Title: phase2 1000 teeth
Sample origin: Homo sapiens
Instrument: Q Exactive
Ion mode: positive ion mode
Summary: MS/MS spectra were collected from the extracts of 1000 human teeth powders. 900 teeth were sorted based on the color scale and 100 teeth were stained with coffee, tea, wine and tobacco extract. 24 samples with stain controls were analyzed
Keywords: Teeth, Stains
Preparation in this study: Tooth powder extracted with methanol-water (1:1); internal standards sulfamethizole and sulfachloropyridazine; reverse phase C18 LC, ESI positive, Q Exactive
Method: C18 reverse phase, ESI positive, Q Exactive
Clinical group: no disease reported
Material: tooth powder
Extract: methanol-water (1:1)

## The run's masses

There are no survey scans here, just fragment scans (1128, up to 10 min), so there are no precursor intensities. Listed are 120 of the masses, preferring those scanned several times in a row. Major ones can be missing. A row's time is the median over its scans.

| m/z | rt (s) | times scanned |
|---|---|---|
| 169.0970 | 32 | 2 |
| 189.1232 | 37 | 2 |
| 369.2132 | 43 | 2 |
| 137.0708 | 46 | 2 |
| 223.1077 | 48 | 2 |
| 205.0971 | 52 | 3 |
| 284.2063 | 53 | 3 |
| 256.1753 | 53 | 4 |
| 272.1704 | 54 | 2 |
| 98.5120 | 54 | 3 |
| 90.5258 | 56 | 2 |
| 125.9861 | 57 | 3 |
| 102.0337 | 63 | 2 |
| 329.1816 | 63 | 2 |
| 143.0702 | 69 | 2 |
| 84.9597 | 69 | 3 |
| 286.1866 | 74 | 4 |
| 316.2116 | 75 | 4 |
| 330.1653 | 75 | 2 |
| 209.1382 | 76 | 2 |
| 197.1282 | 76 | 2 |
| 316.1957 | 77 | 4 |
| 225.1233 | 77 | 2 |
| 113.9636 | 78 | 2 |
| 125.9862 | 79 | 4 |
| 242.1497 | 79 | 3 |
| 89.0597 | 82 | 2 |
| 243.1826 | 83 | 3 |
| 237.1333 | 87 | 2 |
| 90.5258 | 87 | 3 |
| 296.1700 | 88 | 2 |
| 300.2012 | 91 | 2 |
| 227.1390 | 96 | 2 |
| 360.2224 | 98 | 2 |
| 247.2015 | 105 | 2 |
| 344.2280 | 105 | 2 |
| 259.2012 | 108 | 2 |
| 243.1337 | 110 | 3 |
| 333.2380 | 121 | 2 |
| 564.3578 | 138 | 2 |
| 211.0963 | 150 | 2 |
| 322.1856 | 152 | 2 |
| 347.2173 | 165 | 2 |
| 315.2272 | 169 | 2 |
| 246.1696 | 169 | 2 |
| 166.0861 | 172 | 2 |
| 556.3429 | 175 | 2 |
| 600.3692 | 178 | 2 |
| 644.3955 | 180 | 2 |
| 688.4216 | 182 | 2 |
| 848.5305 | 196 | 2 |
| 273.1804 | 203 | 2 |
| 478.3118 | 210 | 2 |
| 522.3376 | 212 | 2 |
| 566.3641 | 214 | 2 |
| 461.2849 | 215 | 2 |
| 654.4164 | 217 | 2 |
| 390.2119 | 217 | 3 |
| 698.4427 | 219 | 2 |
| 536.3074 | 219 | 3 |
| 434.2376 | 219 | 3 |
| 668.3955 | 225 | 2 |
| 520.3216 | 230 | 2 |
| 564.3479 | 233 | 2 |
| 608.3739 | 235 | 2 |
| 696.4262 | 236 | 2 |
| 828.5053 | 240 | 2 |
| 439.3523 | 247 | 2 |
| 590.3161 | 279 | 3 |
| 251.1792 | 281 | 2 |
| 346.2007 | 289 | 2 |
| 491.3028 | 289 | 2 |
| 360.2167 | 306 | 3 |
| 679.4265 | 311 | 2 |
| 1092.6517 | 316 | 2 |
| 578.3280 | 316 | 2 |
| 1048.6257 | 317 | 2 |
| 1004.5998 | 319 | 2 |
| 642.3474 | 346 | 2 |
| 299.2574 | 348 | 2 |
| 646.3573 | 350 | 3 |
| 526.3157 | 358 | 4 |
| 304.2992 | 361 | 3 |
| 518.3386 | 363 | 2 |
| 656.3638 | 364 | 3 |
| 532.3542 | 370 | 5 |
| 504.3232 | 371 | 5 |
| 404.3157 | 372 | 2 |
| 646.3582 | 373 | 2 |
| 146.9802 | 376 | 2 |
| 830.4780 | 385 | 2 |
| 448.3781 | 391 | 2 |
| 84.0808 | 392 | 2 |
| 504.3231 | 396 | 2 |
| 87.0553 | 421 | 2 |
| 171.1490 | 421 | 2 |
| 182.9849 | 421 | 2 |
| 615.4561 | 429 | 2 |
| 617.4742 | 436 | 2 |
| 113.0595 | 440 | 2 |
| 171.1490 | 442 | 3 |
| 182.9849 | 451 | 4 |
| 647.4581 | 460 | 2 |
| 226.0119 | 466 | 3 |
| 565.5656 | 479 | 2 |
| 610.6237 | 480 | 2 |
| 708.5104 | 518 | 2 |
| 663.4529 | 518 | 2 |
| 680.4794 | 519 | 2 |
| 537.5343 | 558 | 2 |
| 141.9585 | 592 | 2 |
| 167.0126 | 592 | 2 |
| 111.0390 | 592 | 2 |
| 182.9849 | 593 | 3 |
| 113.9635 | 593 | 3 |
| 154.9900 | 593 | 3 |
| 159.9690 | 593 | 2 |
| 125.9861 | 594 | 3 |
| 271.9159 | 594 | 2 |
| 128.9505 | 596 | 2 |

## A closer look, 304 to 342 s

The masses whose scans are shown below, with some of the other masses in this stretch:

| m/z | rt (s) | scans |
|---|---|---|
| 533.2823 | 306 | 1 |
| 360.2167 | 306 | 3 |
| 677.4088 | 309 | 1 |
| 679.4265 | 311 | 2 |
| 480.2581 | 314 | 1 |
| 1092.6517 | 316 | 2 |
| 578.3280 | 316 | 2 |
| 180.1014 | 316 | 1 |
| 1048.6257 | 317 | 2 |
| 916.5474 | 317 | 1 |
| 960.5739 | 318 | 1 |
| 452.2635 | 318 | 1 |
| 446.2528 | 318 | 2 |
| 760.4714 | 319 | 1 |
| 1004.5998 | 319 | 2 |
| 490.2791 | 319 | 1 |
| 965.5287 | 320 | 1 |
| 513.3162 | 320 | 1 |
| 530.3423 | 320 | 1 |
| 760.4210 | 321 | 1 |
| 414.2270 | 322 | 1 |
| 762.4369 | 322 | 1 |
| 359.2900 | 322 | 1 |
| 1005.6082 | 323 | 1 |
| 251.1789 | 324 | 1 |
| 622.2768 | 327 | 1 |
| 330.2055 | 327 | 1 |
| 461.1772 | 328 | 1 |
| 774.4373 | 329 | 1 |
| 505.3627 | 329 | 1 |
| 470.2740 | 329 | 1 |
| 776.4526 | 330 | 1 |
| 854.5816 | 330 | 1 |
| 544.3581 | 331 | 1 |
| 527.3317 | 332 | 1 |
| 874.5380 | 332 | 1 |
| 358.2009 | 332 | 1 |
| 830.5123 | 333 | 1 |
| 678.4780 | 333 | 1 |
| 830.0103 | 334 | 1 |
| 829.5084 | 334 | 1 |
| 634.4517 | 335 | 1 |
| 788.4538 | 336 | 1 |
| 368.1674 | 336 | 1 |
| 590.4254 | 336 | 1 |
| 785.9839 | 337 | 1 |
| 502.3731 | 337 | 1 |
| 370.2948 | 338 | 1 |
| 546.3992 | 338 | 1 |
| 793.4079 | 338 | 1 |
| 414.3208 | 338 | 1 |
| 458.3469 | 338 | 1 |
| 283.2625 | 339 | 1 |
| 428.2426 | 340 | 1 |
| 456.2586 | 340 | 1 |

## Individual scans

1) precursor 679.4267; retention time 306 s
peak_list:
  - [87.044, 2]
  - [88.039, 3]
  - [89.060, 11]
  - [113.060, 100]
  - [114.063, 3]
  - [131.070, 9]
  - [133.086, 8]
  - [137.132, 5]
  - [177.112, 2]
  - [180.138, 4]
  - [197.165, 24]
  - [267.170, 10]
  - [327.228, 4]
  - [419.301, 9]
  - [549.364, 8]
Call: Tentative formulas, best first: C35H59N4O9+ 0.19. Low-mass fragments fit 133.086 C6H13O3+, 131.070 C6H11O3+, 113.060 C6H9O2+, 89.060 C4H9O2+.

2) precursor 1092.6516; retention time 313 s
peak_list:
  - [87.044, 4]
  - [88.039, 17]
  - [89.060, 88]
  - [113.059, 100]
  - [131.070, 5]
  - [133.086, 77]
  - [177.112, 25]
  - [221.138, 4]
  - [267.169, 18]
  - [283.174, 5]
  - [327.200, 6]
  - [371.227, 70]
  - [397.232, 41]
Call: Low-mass fragments fit 133.086 C6H13O3+, 131.070 C6H11O3+, 113.059 C6H9O2+, 89.060 C4H9O2+, 88.039 C3H6NO2+.

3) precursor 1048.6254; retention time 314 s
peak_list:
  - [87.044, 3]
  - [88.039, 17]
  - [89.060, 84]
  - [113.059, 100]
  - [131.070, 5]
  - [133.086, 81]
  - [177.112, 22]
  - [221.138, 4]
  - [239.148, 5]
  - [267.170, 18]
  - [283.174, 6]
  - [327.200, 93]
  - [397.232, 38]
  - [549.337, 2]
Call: Low-mass fragments fit 133.086 C6H13O3+, 131.070 C6H11O3+, 113.059 C6H9O2+, 89.060 C4H9O2+, 88.039 C3H6NO2+.

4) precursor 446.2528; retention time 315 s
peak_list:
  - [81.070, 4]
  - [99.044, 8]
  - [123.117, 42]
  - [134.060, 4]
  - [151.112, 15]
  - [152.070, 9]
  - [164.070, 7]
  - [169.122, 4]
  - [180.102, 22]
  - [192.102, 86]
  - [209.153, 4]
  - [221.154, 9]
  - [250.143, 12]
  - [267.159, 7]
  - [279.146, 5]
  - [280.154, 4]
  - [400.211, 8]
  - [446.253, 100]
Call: C25H36NO6+; most likely C25H35NO6 as [M+H]+. No structure assigned. Confidence 0.83.
Annotated peaks:
446.253 C25H36NO6+ (precursor)
400.211 C23H30NO5+ loss of C2H6O
280.154 C15H22NO4+
267.159 C15H23O4+
250.143 C14H20NO3+
221.154 C14H21O2+
209.153 C13H21O2+
192.102 C11H14NO2+
180.102 C10H14NO2+
169.122 C10H17O2+
164.070 C9H10NO2+
152.070 C8H10NO2+
151.112 C10H15O+
134.060 C8H8NO+
123.117 C9H15+
99.044 C5H7O2+
81.070 C6H9+

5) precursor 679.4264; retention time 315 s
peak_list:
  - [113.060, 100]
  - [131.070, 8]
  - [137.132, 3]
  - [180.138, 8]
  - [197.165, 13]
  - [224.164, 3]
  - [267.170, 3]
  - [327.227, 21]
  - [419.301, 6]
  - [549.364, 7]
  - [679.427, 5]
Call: Tentative formulas, best first: C35H59N4O9+ 0.28. Low-mass fragments fit 131.070 C6H11O3+, 113.060 C6H9O2+.

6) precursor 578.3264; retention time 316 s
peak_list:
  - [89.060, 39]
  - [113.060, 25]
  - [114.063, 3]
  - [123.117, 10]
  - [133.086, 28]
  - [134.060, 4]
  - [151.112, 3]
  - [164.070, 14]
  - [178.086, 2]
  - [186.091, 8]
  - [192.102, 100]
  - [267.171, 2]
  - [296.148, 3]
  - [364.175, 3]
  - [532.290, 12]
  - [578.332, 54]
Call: Tentative formulas, best first: C30H48N3O6S+ 0.09. Low-mass fragments fit 133.086 C6H13O3+, 123.117 C9H15+, 113.060 C6H9O2+, 89.060 C4H9O2+.

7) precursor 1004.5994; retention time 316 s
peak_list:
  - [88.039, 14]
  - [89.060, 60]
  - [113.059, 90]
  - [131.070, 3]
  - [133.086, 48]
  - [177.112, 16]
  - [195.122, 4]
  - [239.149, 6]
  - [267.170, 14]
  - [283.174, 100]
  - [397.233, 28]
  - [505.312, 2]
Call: Low-mass fragments fit 133.086 C6H13O3+, 113.059 C6H9O2+, 89.060 C4H9O2+, 88.039 C3H6NO2+.

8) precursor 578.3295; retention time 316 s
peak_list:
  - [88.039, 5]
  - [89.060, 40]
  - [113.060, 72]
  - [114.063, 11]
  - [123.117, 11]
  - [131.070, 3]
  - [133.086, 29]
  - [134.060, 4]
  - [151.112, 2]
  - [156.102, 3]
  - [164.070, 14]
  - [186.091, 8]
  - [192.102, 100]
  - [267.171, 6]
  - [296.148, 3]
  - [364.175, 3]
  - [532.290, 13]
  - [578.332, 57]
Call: Tentative composition C31H48NO9+. This scan alone may not settle the call. Confidence 0.75.
Annotated peaks:
578.332 C31H48NO9+ (precursor)
532.290 C29H42NO8+ loss of C2H6O
192.102 C11H14NO2+
186.091 C12H12NO+
164.070 C9H10NO2+
123.117 C9H15+
113.060 C6H9O2+

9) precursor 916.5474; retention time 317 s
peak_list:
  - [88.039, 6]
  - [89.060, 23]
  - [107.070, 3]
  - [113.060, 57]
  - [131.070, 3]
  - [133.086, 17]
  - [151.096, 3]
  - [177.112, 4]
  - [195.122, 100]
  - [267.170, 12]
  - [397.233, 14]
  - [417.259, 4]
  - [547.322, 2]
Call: Low-mass fragments fit 133.086 C6H13O3+, 113.060 C6H9O2+, 89.060 C4H9O2+, 88.039 C3H6NO2+.

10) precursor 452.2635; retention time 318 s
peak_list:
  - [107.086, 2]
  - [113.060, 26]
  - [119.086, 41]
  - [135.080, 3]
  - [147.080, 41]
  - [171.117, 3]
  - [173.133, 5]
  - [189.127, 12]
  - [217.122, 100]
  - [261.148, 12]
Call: Tentative composition C24H38NO7+. This ion alone may not settle the call. Confidence 0.67.
Annotated peaks:
261.148 C16H21O3+
217.122 C14H17O2+
189.127 C13H17O+
173.133 C13H17+
147.080 C10H11O+
119.086 C9H11+
113.060 C6H9O2+

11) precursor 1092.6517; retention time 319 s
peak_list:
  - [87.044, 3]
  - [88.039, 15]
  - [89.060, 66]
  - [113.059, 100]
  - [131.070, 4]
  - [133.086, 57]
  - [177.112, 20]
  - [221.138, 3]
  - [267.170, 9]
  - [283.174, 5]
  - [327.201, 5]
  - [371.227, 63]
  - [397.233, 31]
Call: Low-mass fragments fit 133.086 C6H13O3+, 113.059 C6H9O2+, 89.060 C4H9O2+, 88.039 C3H6NO2+.

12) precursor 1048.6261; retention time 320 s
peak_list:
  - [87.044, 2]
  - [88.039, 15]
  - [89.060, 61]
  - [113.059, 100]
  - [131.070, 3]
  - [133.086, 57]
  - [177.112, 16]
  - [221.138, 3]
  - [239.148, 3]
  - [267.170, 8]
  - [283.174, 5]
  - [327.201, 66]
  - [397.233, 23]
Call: Low-mass fragments fit 133.086 C6H13O3+, 113.059 C6H9O2+, 89.060 C4H9O2+, 88.039 C3H6NO2+.

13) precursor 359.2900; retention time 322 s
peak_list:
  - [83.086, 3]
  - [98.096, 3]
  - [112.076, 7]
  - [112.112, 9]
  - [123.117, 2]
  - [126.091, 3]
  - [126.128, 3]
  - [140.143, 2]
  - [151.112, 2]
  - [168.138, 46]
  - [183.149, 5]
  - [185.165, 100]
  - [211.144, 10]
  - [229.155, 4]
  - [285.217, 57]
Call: C19H39N2O4+; most likely C19H38N2O4 as [M+H]+. No structure assigned. Confidence 0.99.
Annotated peaks:
285.217 C15H29N2O3+ loss of C4H10O
185.165 C10H21N2O+
183.149 C10H19N2O+
168.138 C10H18NO+
112.112 C7H14N+
112.076 C6H10NO+
Possible structures for C19H38N2O4 [M+H]+ (probability):
butyl N-[9-(butoxycarbonylamino)nonyl]carbamate, CCCCOC(=O)NCCCCCCCCCNC(=O)OCCCC: 24%
other: 76%

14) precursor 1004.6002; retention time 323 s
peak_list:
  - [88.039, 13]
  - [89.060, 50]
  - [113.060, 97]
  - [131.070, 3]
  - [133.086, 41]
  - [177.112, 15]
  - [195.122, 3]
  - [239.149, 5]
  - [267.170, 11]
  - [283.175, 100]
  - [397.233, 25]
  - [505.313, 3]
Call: Low-mass fragments fit 133.086 C6H13O3+, 113.060 C6H9O2+, 89.060 C4H9O2+, 88.039 C3H6NO2+.

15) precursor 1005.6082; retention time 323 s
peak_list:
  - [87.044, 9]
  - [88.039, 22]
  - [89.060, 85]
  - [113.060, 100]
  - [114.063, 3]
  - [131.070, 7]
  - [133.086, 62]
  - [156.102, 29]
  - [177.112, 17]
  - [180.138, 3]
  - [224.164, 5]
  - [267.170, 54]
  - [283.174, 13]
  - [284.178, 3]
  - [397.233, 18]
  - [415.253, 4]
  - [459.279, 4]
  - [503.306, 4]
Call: Low-mass fragments fit 156.102 C8H14NO2+, 133.086 C6H13O3+, 131.070 C6H11O3+, 113.060 C6H9O2+, 89.060 C4H9O2+, 88.039 C3H6NO2+, 87.044 C4H7O2+.

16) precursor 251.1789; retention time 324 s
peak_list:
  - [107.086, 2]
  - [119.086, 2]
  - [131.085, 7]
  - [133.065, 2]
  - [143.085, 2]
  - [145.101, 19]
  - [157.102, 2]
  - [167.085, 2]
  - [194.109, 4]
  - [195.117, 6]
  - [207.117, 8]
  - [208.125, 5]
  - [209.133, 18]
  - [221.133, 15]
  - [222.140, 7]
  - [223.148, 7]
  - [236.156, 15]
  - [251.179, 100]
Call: Composition C19H23+; not identified further. Confidence 0.99.
Annotated peaks:
251.179 C19H23+ (precursor)
236.156 C18H20+•
223.148 C17H19+ loss of C2H4
222.140 C17H18+•
221.133 C17H17+ loss of C2H6
209.133 C16H17+ loss of C3H6
208.125 C16H16+•
207.117 C16H15+ loss of C3H8
195.117 C15H15+ loss of C4H8
194.109 C15H14+•
167.085 C13H11+ loss of C6H12
157.102 C12H13+ loss of C7H10
145.101 C11H13+
143.085 C11H11+
131.085 C10H11+
119.086 C9H11+
107.086 C8H11+

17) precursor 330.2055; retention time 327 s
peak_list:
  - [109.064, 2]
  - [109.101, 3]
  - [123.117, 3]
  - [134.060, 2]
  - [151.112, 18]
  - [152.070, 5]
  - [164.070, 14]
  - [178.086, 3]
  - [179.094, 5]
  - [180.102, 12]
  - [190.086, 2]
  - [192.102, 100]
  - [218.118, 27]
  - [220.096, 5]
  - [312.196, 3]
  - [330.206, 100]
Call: Composition C20H28NO3+; not identified further. Confidence 1.00. Class: Benzene and substituted derivatives.
Annotated peaks:
330.206 C20H28NO3+ (precursor)
220.096 C12H14NO3+
218.118 C13H16NO2+
192.102 C11H14NO2+
180.102 C10H14NO2+
164.070 C9H10NO2+
152.070 C8H10NO2+
151.112 C10H15O+

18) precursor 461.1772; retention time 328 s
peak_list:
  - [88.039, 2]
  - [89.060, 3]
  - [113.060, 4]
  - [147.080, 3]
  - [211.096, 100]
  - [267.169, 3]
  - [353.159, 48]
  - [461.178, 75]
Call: No annotation.

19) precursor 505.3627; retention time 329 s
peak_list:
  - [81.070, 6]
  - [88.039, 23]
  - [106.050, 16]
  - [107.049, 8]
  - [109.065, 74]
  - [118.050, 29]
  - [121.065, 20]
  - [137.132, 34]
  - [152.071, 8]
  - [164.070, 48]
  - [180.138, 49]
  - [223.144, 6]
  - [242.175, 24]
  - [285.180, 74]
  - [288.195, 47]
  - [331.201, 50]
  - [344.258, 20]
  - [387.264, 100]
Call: Tentative composition C29H49N2O5+. Confidence 0.88.
Annotated peaks:
387.264 C23H35N2O3+
344.258 C22H34NO2+
331.201 C19H27N2O3+
288.195 C18H26NO2+
285.180 C14H25N2O4+
242.175 C13H24NO3+
223.144 C12H19N2O2+
180.138 C11H18NO+
164.070 C9H10NO2+
152.071 C8H10NO2+
137.132 C10H17+
121.065 C8H9O+
118.050 C4H8NO3+
109.065 C7H9O+
107.049 C7H7O+
106.050 C3H8NO3+
88.039 C3H6NO2+
81.070 C6H9+

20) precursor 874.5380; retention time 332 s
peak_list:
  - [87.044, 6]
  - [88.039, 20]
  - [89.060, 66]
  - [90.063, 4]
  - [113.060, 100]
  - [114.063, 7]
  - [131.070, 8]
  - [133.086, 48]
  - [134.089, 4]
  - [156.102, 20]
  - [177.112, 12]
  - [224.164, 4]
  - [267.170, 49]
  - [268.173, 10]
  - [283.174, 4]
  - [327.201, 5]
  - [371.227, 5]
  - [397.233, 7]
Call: Low-mass fragments fit 156.102 C8H14NO2+, 133.086 C6H13O3+, 131.070 C6H11O3+, 113.060 C6H9O2+, 89.060 C4H9O2+, 88.039 C3H6NO2+, 87.044 C4H7O2+.

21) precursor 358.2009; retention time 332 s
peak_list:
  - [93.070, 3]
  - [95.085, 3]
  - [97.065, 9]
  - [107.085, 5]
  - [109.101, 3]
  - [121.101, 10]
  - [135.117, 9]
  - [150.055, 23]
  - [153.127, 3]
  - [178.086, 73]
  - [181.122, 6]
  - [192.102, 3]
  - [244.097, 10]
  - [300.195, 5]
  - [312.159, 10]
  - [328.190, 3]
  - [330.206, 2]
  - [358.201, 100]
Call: Composition C21H28NO4+; not identified further. Confidence 1.00.
Annotated peaks:
358.201 C21H28NO4+ (precursor)
328.190 C20H26NO3+ loss of CH2O
312.159 C19H22NO3+ loss of C2H6O
300.195 C19H26NO2+ loss of C2H2O2
244.097 C14H14NO3+
181.122 C11H17O2+
178.086 C10H12NO2+
150.055 C8H8NO2+
135.117 C10H15+
121.101 C9H13+
109.101 C8H13+
107.085 C8H11+
97.065 C6H9O+
95.085 C7H11+
93.070 C7H9+

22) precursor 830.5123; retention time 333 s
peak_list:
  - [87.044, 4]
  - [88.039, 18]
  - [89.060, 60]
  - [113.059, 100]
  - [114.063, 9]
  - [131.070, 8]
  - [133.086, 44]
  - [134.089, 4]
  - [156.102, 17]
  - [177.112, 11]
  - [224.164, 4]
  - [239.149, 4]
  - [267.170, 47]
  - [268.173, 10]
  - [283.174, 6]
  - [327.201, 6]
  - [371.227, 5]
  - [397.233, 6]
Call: Low-mass fragments fit 156.102 C8H14NO2+, 133.086 C6H13O3+, 131.070 C6H11O3+, 113.059 C6H9O2+, 89.060 C4H9O2+, 88.039 C3H6NO2+.

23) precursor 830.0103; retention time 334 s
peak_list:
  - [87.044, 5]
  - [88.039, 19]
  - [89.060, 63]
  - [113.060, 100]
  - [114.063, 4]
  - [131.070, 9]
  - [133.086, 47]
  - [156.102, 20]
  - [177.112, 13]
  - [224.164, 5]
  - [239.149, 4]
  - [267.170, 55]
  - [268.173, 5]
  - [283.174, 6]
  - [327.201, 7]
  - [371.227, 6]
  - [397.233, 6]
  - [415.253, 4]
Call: Low-mass fragments fit 156.102 C8H14NO2+, 133.086 C6H13O3+, 131.070 C6H11O3+, 113.060 C6H9O2+, 89.060 C4H9O2+, 88.039 C3H6NO2+.

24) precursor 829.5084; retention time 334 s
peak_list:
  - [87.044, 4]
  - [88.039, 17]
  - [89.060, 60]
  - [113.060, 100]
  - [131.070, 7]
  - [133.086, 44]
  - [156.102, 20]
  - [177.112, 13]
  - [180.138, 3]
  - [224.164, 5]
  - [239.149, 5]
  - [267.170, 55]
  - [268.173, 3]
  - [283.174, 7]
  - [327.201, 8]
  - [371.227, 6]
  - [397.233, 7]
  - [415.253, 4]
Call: Low-mass fragments fit 156.102 C8H14NO2+, 133.086 C6H13O3+, 131.070 C6H11O3+, 113.060 C6H9O2+, 89.060 C4H9O2+, 88.039 C3H6NO2+.

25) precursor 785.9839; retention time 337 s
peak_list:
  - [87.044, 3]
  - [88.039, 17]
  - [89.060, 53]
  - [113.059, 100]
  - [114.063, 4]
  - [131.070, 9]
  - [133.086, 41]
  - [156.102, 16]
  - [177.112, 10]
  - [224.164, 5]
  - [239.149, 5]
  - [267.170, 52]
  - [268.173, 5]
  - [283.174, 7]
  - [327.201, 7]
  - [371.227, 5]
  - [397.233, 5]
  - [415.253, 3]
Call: Low-mass fragments fit 156.102 C8H14NO2+, 133.086 C6H13O3+, 131.070 C6H11O3+, 113.059 C6H9O2+, 89.060 C4H9O2+, 88.039 C3H6NO2+.

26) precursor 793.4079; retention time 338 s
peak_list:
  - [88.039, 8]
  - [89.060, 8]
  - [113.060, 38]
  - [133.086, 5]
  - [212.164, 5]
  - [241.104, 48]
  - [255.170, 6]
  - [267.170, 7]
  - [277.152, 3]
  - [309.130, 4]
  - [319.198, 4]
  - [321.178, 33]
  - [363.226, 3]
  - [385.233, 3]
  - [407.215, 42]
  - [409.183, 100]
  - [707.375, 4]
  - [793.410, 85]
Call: Low-mass fragments fit 113.060 C6H9O2+, 89.060 C4H9O2+, 88.039 C3H6NO2+.

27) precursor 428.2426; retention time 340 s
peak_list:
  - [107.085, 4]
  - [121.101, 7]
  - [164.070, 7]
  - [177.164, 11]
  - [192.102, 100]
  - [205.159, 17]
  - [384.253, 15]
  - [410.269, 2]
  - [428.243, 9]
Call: Composition C25H34NO5+; not identified further. Confidence 0.98.
Annotated peaks:
428.243 C25H34NO5+ (precursor)
384.253 C24H34NO3+ loss of CO2
205.159 C14H21O+
192.102 C11H14NO2+
177.164 C13H21+
164.070 C9H10NO2+
121.101 C9H13+

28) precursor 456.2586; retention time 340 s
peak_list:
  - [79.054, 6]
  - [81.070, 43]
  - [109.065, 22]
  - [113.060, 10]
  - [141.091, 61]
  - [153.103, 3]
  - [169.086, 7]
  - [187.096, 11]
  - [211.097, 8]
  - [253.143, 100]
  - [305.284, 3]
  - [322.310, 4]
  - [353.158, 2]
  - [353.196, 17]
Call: C23H38NO8+; most likely C23H34O8 as [M+NH4]+. No structure assigned. Confidence 0.95. Class: Carboxylic acids and derivatives.
Annotated peaks:
353.196 C19H29O6+
253.143 C14H21O4+
211.097 C11H15O4+
187.096 C9H15O4+
169.086 C9H13O3+
141.091 C8H13O2+
113.060 C6H9O2+
109.065 C7H9O+
81.070 C6H9+
79.054 C6H7+

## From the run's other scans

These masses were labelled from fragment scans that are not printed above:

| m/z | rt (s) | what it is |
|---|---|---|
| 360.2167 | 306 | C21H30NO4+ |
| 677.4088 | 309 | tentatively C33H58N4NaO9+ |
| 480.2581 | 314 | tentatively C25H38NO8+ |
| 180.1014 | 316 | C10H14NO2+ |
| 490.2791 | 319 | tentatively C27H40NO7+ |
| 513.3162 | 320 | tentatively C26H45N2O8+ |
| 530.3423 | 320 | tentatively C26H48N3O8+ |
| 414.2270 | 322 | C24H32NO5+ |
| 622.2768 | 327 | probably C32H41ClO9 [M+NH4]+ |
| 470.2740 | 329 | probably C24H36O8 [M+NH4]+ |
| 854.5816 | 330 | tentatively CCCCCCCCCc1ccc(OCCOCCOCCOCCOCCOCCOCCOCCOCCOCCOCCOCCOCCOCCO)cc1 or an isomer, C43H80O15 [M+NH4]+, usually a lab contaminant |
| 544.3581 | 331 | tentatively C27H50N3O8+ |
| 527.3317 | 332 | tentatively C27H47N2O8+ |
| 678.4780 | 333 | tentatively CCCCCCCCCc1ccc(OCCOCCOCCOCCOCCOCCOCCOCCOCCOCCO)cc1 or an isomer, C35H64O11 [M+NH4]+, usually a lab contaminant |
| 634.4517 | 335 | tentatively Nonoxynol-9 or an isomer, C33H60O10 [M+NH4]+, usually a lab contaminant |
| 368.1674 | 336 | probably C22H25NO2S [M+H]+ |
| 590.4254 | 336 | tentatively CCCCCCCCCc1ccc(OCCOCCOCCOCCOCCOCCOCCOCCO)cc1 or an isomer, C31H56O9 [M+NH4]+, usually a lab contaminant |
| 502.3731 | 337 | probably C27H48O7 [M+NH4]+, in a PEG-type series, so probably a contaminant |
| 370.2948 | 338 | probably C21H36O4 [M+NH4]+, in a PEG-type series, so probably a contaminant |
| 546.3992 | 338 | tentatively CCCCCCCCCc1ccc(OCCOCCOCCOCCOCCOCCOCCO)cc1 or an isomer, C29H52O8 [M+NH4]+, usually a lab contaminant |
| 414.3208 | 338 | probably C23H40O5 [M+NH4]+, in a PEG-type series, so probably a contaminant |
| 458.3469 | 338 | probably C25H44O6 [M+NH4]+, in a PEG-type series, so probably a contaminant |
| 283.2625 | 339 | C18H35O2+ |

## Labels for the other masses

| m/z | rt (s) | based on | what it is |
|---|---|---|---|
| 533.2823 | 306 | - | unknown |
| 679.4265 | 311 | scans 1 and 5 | unknown |
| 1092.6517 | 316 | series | probably an ethoxylated polymer, in a series with steps of C2H4O |
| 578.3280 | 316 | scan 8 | tentatively C31H48NO9+ |
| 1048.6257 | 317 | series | probably an ethoxylated polymer, in a series with steps of C2H4O |
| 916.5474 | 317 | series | probably an ethoxylated polymer, in a series with steps of C2H4O |
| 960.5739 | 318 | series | probably an ethoxylated polymer, in a series with steps of C2H4O |
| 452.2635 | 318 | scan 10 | tentatively C24H38NO7+ |
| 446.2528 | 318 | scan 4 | probably C25H35NO6 [M+H]+ |
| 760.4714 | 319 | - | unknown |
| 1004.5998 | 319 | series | probably an ethoxylated polymer, in a series with steps of C2H4O |
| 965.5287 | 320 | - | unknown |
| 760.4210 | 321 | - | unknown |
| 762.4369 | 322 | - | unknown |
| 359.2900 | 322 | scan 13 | probably C19H38N2O4 [M+H]+ |
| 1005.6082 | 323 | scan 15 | unknown |
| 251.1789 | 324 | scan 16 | C19H23+ |
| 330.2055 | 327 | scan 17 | C20H28NO3+ |
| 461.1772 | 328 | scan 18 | unknown |
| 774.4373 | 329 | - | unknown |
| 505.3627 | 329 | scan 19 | tentatively C29H49N2O5+ |
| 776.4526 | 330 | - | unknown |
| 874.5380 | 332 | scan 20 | unknown |
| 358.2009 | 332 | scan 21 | C21H28NO4+ |
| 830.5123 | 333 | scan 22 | unknown |
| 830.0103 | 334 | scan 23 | unknown |
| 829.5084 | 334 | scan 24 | unknown |
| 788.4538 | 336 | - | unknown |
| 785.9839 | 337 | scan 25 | unknown |
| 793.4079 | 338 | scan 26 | unknown |
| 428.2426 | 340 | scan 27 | C25H34NO5+ |
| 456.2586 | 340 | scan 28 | probably C23H34O8 [M+NH4]+ |